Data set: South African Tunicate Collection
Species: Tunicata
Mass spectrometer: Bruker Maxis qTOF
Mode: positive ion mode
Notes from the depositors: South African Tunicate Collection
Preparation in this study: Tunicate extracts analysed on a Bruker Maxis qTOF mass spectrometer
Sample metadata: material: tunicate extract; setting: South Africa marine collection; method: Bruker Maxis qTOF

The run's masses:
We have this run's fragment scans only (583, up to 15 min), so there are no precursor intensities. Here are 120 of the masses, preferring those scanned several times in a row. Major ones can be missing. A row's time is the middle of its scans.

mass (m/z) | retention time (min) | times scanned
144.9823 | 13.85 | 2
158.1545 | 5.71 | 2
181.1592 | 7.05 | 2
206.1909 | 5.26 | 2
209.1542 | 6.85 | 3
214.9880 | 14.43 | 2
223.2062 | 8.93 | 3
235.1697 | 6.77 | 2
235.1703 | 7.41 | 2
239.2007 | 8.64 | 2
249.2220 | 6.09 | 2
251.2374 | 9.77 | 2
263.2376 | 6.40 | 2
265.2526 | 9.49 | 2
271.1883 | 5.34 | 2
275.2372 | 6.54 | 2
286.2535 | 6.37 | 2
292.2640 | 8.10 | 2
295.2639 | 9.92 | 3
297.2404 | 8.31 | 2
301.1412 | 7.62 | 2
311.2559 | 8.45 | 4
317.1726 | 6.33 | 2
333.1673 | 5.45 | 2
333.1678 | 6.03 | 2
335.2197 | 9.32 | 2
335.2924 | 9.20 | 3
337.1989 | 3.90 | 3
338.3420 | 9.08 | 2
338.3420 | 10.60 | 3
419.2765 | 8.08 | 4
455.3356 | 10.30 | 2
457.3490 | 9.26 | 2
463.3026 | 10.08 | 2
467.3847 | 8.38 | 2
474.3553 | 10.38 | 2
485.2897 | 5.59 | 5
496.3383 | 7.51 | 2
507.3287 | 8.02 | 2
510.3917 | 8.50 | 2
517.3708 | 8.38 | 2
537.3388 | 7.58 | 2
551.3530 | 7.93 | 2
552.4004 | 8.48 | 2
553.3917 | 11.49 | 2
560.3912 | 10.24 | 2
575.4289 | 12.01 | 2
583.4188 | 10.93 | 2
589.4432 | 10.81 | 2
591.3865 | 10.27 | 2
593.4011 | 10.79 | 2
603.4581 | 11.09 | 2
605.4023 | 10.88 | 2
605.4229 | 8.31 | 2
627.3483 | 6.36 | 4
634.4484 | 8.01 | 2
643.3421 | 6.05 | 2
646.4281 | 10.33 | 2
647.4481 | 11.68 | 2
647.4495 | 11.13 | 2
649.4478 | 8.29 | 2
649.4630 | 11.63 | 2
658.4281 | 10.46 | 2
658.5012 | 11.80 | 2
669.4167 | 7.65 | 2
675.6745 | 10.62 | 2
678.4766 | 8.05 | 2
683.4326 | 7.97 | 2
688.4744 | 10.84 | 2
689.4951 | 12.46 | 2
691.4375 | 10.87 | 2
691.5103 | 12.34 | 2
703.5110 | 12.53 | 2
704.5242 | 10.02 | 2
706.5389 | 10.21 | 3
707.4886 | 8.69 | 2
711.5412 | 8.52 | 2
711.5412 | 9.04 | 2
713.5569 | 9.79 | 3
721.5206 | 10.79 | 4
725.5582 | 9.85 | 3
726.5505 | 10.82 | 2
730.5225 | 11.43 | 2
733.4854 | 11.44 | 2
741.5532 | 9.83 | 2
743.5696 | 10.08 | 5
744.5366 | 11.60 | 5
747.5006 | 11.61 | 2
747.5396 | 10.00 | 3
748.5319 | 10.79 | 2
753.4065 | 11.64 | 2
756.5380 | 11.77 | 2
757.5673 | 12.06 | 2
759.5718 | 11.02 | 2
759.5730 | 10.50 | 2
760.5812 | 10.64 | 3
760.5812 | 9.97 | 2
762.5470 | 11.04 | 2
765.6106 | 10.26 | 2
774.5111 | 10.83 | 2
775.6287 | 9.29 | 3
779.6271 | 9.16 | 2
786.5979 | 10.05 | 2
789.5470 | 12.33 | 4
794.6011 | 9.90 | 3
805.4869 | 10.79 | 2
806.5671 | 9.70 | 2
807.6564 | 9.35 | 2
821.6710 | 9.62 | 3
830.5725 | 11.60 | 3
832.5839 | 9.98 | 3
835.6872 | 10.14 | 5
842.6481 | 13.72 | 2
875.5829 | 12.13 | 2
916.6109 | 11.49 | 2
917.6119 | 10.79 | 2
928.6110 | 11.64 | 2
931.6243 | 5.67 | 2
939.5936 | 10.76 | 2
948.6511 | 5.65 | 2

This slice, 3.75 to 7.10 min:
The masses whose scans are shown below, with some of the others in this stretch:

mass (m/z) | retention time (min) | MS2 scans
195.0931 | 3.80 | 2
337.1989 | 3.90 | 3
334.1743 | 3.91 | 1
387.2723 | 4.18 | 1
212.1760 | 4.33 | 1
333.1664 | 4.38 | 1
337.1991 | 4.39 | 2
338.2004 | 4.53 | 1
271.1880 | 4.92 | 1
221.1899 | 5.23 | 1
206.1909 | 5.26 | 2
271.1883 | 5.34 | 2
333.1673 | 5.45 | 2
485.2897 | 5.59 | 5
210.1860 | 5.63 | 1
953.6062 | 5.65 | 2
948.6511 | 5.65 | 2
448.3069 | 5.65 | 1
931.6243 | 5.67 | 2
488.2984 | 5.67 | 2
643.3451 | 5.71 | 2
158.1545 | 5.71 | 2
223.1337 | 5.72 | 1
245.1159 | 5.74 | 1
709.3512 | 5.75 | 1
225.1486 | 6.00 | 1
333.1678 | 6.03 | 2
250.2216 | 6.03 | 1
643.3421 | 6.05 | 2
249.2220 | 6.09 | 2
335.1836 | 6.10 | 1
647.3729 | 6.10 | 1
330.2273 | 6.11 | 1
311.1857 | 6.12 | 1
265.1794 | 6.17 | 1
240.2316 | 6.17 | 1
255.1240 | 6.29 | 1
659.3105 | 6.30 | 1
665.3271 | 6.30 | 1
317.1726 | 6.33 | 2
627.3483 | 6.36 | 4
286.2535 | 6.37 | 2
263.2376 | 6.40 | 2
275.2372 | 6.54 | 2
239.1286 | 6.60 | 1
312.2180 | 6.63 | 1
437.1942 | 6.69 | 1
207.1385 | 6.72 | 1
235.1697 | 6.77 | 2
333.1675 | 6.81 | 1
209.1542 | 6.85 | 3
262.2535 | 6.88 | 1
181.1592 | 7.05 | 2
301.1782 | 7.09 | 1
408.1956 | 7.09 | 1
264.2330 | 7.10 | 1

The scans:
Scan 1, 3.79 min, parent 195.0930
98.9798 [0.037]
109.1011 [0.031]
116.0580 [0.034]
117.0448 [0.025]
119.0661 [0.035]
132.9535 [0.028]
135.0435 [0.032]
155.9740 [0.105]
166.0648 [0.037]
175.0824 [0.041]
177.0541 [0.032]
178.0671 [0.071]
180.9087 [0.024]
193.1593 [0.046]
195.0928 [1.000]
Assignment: Mass differences fit NH3 to 178.0671. Fragments with one fitting formula: 109.1011 C8H13+. No confident formula. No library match.

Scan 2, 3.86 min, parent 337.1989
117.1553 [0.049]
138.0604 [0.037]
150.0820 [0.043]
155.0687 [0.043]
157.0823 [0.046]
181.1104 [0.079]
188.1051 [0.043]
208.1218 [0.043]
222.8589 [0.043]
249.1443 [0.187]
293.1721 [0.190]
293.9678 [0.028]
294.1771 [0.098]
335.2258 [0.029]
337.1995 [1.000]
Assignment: [M+H]+ of C15H24N6O3; best candidate, uncertain: C1CN(c2nc(N3CCOCC3)nc(N3CCOCC3)n2)CCO1. This scan alone may not settle the call.
Chance of each structure for C15H24N6O3 [M+H]+:
C1CN(c2nc(N3CCOCC3)nc(N3CCOCC3)n2)CCO1 (0.68)
other (0.32)

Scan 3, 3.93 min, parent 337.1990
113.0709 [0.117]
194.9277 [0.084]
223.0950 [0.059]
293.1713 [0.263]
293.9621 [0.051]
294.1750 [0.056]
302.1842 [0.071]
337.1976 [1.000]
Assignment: [M+H]+ of C15H24N6O3; best candidate, uncertain: C1CN(c2nc(N3CCOCC3)nc(N3CCOCC3)n2)CCO1.
Chance of each structure for C15H24N6O3 [M+H]+:
C1CN(c2nc(N3CCOCC3)nc(N3CCOCC3)n2)CCO1 (0.61)
other (0.39)

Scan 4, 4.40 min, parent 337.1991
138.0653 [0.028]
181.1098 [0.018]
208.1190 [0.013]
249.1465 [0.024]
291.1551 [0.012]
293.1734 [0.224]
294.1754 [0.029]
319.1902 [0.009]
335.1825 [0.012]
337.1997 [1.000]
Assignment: [M+H]+ of C15H24N6O3, probably C1CN(c2nc(N3CCOCC3)nc(N3CCOCC3)n2)CCO1. Likely class: Triazines.
Chance of each structure for C15H24N6O3 [M+H]+:
C1CN(c2nc(N3CCOCC3)nc(N3CCOCC3)n2)CCO1 (0.72)
4-(3,5-dimorpholin-4-yl-1,2,4-triazin-6-yl)morpholine, C1CN(c2nnc(N3CCOCC3)c(N3CCOCC3)n2)CCO1 (0.04)
other (0.24)

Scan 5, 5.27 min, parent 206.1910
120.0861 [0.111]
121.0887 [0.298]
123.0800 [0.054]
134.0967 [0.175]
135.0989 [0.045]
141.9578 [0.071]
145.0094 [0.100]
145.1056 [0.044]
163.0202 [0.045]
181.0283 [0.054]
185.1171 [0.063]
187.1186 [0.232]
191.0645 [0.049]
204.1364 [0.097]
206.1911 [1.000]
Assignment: Ion formula probably C14H24N+.

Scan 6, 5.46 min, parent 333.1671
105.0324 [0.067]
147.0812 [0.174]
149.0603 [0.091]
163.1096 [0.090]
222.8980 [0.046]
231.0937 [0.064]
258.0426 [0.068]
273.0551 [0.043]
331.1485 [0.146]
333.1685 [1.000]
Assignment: Ion formula probably C17H26NaO5+. This ion alone may not settle the call.

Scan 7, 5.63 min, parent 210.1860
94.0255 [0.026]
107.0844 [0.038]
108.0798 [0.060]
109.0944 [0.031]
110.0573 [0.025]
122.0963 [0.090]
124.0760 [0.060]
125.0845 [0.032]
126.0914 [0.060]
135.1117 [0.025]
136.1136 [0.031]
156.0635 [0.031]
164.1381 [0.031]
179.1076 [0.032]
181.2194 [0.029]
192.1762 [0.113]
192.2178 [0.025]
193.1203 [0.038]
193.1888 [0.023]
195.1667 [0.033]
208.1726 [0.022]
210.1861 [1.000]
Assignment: Mass differences fit H2O to 192.1762. Ion formula probably C13H24NO+.

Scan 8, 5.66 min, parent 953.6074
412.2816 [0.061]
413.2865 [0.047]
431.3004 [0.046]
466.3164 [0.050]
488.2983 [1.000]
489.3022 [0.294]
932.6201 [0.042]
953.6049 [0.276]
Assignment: Composition C52H86N2NaO12+; not identified further.

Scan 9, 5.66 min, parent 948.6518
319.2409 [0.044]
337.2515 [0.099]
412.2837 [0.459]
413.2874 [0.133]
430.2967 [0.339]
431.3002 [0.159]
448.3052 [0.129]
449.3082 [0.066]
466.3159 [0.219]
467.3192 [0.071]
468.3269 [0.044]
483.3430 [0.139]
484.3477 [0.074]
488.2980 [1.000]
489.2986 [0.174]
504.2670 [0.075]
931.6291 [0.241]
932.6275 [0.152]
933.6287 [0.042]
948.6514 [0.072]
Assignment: Mass differences fit NH3 to 931.6291. [2M+NH4]+ of C26H43NO6; probably glycocholic acid, CC(CCC(=O)NCC(=O)O)C1CCC2C3C(O)CC4CC(O)CCC4(C)C3CC(O)C12C or a near isomer. Likely class: Steroids and steroid derivatives. This ion alone may not settle the call.

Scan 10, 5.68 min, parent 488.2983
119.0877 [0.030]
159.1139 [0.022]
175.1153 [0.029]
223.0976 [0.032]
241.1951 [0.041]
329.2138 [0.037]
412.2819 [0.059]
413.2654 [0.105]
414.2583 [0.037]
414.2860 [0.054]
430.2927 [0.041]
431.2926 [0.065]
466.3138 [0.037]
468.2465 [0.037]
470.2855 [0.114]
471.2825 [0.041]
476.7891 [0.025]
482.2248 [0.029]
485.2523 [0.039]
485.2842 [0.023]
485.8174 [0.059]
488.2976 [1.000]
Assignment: Elutes with scan 9, and the two masses fit one molecule, C26H43NO6, as [2M+NH4]+ there and [M+Na]+ here. The ion is then C26H43NNaO6+.

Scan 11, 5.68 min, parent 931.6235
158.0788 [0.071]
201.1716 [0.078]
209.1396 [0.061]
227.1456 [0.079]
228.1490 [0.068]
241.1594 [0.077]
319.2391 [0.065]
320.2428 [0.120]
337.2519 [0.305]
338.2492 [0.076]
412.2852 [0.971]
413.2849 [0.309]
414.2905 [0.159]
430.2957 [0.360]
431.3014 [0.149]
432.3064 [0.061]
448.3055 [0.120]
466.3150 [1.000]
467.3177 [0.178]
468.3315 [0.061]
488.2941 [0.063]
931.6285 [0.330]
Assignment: Elutes with scan 9, and together they fit one molecule, C26H43NO6, as [2M+NH4]+ there and [2M+H]+ here. The ion is then C52H87N2O12+.

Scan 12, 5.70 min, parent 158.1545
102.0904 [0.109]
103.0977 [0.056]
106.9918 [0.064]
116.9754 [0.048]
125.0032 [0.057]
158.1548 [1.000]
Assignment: Ion C9H20NO+, likely [M+H]+ of C9H19NO; structure open.

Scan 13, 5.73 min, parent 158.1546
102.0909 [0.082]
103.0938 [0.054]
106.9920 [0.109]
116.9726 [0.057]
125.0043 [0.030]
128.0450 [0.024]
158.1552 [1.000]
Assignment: Ion formula probably C9H20NO+. This scan alone may not settle the call.

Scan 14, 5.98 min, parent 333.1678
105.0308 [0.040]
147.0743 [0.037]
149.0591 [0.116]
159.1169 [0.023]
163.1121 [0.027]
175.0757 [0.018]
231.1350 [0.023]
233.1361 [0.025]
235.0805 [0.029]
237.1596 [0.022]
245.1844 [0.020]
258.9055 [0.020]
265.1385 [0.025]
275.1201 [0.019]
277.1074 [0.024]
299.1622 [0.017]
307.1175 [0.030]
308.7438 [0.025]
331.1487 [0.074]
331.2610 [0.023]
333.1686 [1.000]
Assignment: Mass differences fit C4H8 to 277.1074. Ion formula probably C17H26NaO5+. This ion alone may not settle the call.

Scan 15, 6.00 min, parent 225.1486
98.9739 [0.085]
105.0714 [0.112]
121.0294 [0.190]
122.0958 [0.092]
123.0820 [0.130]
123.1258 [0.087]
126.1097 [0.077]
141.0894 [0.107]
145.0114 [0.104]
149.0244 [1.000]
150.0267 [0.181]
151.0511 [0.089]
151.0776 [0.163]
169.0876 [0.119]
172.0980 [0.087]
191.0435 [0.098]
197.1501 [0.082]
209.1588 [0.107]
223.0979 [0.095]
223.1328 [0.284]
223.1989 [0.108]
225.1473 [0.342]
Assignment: Mass differences fit C4H8 to 169.0876. Assigned product ions: 169.0876 C9H13O3+, 121.0294 C7H5O2+. Ion formula probably C13H21O3+. Much of the strong signal is not assigned to this ion.

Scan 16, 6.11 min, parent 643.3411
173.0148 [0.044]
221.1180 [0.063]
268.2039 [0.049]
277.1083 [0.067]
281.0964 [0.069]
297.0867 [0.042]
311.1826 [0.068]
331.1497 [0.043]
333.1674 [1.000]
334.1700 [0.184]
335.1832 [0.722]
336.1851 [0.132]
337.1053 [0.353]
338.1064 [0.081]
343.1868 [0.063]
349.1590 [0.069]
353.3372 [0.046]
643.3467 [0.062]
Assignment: Tentative formulas, best first: C36H52O8P+, score 0.16. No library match.

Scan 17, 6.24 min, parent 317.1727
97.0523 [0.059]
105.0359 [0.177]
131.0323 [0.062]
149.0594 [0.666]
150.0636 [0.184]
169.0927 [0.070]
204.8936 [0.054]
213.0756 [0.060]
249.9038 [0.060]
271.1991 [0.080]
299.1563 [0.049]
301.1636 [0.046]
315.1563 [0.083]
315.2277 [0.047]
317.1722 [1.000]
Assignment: Ion formula probably C17H26NaO4+. This ion alone may not settle the call.

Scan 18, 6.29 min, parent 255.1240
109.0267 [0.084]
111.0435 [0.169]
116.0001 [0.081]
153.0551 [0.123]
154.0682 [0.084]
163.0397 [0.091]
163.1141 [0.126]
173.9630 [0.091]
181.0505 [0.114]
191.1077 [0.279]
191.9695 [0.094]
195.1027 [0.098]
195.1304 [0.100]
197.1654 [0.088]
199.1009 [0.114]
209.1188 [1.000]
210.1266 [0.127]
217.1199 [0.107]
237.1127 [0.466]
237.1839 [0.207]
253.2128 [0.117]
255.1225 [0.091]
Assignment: Mass differences fit H2O to 237.1127, CH2O2 to 209.1188, CH2O2 + H2O to 191.1077. Ion formula probably C13H19O5+.

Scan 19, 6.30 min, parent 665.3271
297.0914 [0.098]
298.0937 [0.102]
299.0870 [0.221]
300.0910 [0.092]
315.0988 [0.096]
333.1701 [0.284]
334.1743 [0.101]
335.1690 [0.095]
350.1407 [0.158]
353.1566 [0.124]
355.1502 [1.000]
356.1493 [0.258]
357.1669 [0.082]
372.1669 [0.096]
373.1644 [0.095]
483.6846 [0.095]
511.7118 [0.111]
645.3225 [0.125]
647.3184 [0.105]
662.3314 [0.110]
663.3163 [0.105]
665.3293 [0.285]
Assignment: Mass differences fit H2O to 647.3184, HF to 645.3225. Tentative formulas, best first: C33H49N2O12+, score 0.17. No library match.

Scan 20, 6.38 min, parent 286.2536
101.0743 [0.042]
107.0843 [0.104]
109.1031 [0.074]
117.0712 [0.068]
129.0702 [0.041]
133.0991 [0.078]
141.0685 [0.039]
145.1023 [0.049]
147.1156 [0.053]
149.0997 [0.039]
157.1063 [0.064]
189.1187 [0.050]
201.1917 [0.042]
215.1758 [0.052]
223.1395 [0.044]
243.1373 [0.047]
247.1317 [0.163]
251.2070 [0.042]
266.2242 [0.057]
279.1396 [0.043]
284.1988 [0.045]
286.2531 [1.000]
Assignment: Ion formula probably C20H32N+.

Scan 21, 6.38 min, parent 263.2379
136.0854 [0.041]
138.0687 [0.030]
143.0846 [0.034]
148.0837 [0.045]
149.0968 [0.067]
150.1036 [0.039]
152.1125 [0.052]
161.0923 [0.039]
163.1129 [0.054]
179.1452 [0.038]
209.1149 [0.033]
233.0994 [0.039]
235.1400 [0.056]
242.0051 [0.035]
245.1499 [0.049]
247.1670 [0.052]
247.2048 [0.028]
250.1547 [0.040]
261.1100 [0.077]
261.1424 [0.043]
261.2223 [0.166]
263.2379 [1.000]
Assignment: Ion formula probably C18H31O+. This scan alone may not settle the call.

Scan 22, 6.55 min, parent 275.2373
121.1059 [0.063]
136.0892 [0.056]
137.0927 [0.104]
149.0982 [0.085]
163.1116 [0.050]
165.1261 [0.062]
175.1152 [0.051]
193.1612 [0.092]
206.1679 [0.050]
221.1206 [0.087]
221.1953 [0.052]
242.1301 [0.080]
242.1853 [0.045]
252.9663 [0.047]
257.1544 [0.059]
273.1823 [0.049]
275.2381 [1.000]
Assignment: Ion formula probably C19H31O+. This scan alone may not settle the call.

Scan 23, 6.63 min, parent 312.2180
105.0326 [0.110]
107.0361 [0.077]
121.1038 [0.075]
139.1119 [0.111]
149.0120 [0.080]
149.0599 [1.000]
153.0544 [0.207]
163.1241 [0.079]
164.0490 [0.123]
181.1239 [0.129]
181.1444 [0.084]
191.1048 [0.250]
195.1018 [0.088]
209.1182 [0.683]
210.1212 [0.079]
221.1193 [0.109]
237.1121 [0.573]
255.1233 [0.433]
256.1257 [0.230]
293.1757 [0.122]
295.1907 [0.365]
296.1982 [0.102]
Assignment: Mass differences fit NH3 to 295.1907. Ion C17H30NO4+, likely [M+NH4]+ of C17H26O4; structure open.

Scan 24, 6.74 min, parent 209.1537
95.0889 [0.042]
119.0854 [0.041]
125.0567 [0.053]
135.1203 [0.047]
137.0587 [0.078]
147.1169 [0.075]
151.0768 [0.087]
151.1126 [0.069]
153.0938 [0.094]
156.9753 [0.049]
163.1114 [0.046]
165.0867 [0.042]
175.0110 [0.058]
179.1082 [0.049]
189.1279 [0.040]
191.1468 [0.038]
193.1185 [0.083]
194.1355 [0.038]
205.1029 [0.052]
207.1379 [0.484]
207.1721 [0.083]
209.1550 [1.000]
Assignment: Assigned ions: 179.1082 C11H15O2+, 163.1114 C11H15O+, 151.1126 C10H15O+, 151.0768 C9H11O2+, 147.1169 C11H15+, 137.0587 C8H9O2+. Ion formula probably C13H21O2+.

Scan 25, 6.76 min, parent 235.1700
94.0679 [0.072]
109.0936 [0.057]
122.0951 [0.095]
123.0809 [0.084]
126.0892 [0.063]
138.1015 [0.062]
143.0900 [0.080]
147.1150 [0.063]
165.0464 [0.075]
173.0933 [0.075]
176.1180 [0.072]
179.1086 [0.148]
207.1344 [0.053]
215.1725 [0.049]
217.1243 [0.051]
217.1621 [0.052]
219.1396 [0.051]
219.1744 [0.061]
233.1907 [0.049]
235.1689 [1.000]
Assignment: Mass differences fit C4H8 to 179.1086. Ion formula probably C15H23O2+. This scan alone may not settle the call.

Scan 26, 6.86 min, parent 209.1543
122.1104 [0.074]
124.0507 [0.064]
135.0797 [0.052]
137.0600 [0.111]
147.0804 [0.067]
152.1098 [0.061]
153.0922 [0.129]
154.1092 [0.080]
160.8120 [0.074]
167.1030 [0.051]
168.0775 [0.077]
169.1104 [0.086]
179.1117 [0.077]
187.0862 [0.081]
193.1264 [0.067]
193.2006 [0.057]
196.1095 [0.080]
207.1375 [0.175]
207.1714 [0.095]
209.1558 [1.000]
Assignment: Mass differences fit C4H8 to 153.0922. Ion formula probably C13H21O2+. This scan alone may not settle the call.

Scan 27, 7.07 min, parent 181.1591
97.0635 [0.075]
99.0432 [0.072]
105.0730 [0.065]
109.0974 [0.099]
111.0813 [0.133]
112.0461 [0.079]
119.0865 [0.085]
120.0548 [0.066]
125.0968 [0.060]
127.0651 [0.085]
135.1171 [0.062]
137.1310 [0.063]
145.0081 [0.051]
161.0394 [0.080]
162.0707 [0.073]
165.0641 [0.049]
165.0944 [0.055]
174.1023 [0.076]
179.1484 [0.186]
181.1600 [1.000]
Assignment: Mass differences fit C2H6O to 135.1171, C4H8 to 125.0968. Assigned ions: 119.0865 C9H11+, 111.0813 C7H11O+. Ion C12H21O+, likely [M+H]+ of C12H20O; structure open.

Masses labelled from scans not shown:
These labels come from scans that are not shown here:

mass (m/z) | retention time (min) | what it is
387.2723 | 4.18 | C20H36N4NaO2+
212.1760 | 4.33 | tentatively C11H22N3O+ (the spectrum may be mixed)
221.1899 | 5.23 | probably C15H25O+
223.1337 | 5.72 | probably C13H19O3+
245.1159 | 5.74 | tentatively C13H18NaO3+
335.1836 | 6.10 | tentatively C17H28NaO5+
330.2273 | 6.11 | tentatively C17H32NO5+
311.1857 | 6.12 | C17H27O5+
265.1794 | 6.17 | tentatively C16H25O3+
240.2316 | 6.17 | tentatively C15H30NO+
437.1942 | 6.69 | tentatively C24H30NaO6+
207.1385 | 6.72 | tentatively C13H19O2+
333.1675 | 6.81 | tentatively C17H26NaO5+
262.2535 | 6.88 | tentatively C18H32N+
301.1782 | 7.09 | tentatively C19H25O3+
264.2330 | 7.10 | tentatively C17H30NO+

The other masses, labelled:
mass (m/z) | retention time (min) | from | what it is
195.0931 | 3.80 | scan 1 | not assigned
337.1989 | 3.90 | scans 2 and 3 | tentatively C1CN(c2nc(N3CCOCC3)nc(N3CCOCC3)n2)CCO1, C15H24N6O3 [M+H]+, usually a lab contaminant
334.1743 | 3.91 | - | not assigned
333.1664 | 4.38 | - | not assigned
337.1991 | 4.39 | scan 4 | likely C1CN(c2nc(N3CCOCC3)nc(N3CCOCC3)n2)CCO1, C15H24N6O3 [M+H]+, usually a lab contaminant
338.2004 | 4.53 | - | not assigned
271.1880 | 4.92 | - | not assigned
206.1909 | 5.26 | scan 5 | tentatively C14H24N+
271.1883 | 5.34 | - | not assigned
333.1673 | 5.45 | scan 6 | tentatively C17H26NaO5+
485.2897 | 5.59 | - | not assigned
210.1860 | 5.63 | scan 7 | tentatively C13H24NO+
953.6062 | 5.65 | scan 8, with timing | probably [2M+Na]+ of the molecule that gives 948.6511 (likely glycocholic acid or an isomer)
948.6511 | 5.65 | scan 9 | likely glycocholic acid or an isomer, C26H43NO6 [2M+NH4]+
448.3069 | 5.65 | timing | probably [M+H-H2O]+ of the molecule that gives 948.6511 (likely glycocholic acid or an isomer)
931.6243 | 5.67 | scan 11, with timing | probably [2M+H]+ of the molecule that gives 948.6511 (likely glycocholic acid or an isomer)
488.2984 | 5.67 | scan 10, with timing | probably [M+Na]+ of the molecule that gives 948.6511 (likely glycocholic acid or an isomer)
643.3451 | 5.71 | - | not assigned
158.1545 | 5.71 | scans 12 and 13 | probably C9H19NO [M+H]+
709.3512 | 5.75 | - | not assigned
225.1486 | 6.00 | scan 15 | tentatively C13H21O3+ (the spectrum may be mixed)
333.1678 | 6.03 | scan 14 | tentatively C17H26NaO5+
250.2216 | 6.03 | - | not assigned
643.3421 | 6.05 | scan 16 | not assigned
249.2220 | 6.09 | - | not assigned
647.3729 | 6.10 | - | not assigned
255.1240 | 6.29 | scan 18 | tentatively C13H19O5+
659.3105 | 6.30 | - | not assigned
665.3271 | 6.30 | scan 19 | not assigned
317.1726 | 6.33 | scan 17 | tentatively C17H26NaO4+
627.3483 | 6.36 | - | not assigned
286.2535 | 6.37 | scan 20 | tentatively C20H32N+
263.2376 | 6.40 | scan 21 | tentatively C18H31O+
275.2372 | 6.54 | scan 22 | tentatively C19H31O+
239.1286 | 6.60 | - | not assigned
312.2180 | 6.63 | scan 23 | probably C17H26O4 [M+NH4]+
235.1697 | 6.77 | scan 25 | tentatively C15H23O2+
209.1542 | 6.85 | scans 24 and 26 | tentatively C13H21O2+
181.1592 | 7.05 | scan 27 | probably C12H20O [M+H]+
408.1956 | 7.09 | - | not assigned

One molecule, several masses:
- At 5.65 min, 5 masses probably come from one molecule, likely glycocholic acid or an isomer (C26H43NO6): 948.6511 [2M+NH4]+, 488.2984 [M+Na]+, 448.3069 [M+H-H2O]+, 931.6243 [2M+H]+ and 953.6062 [2M+Na]+.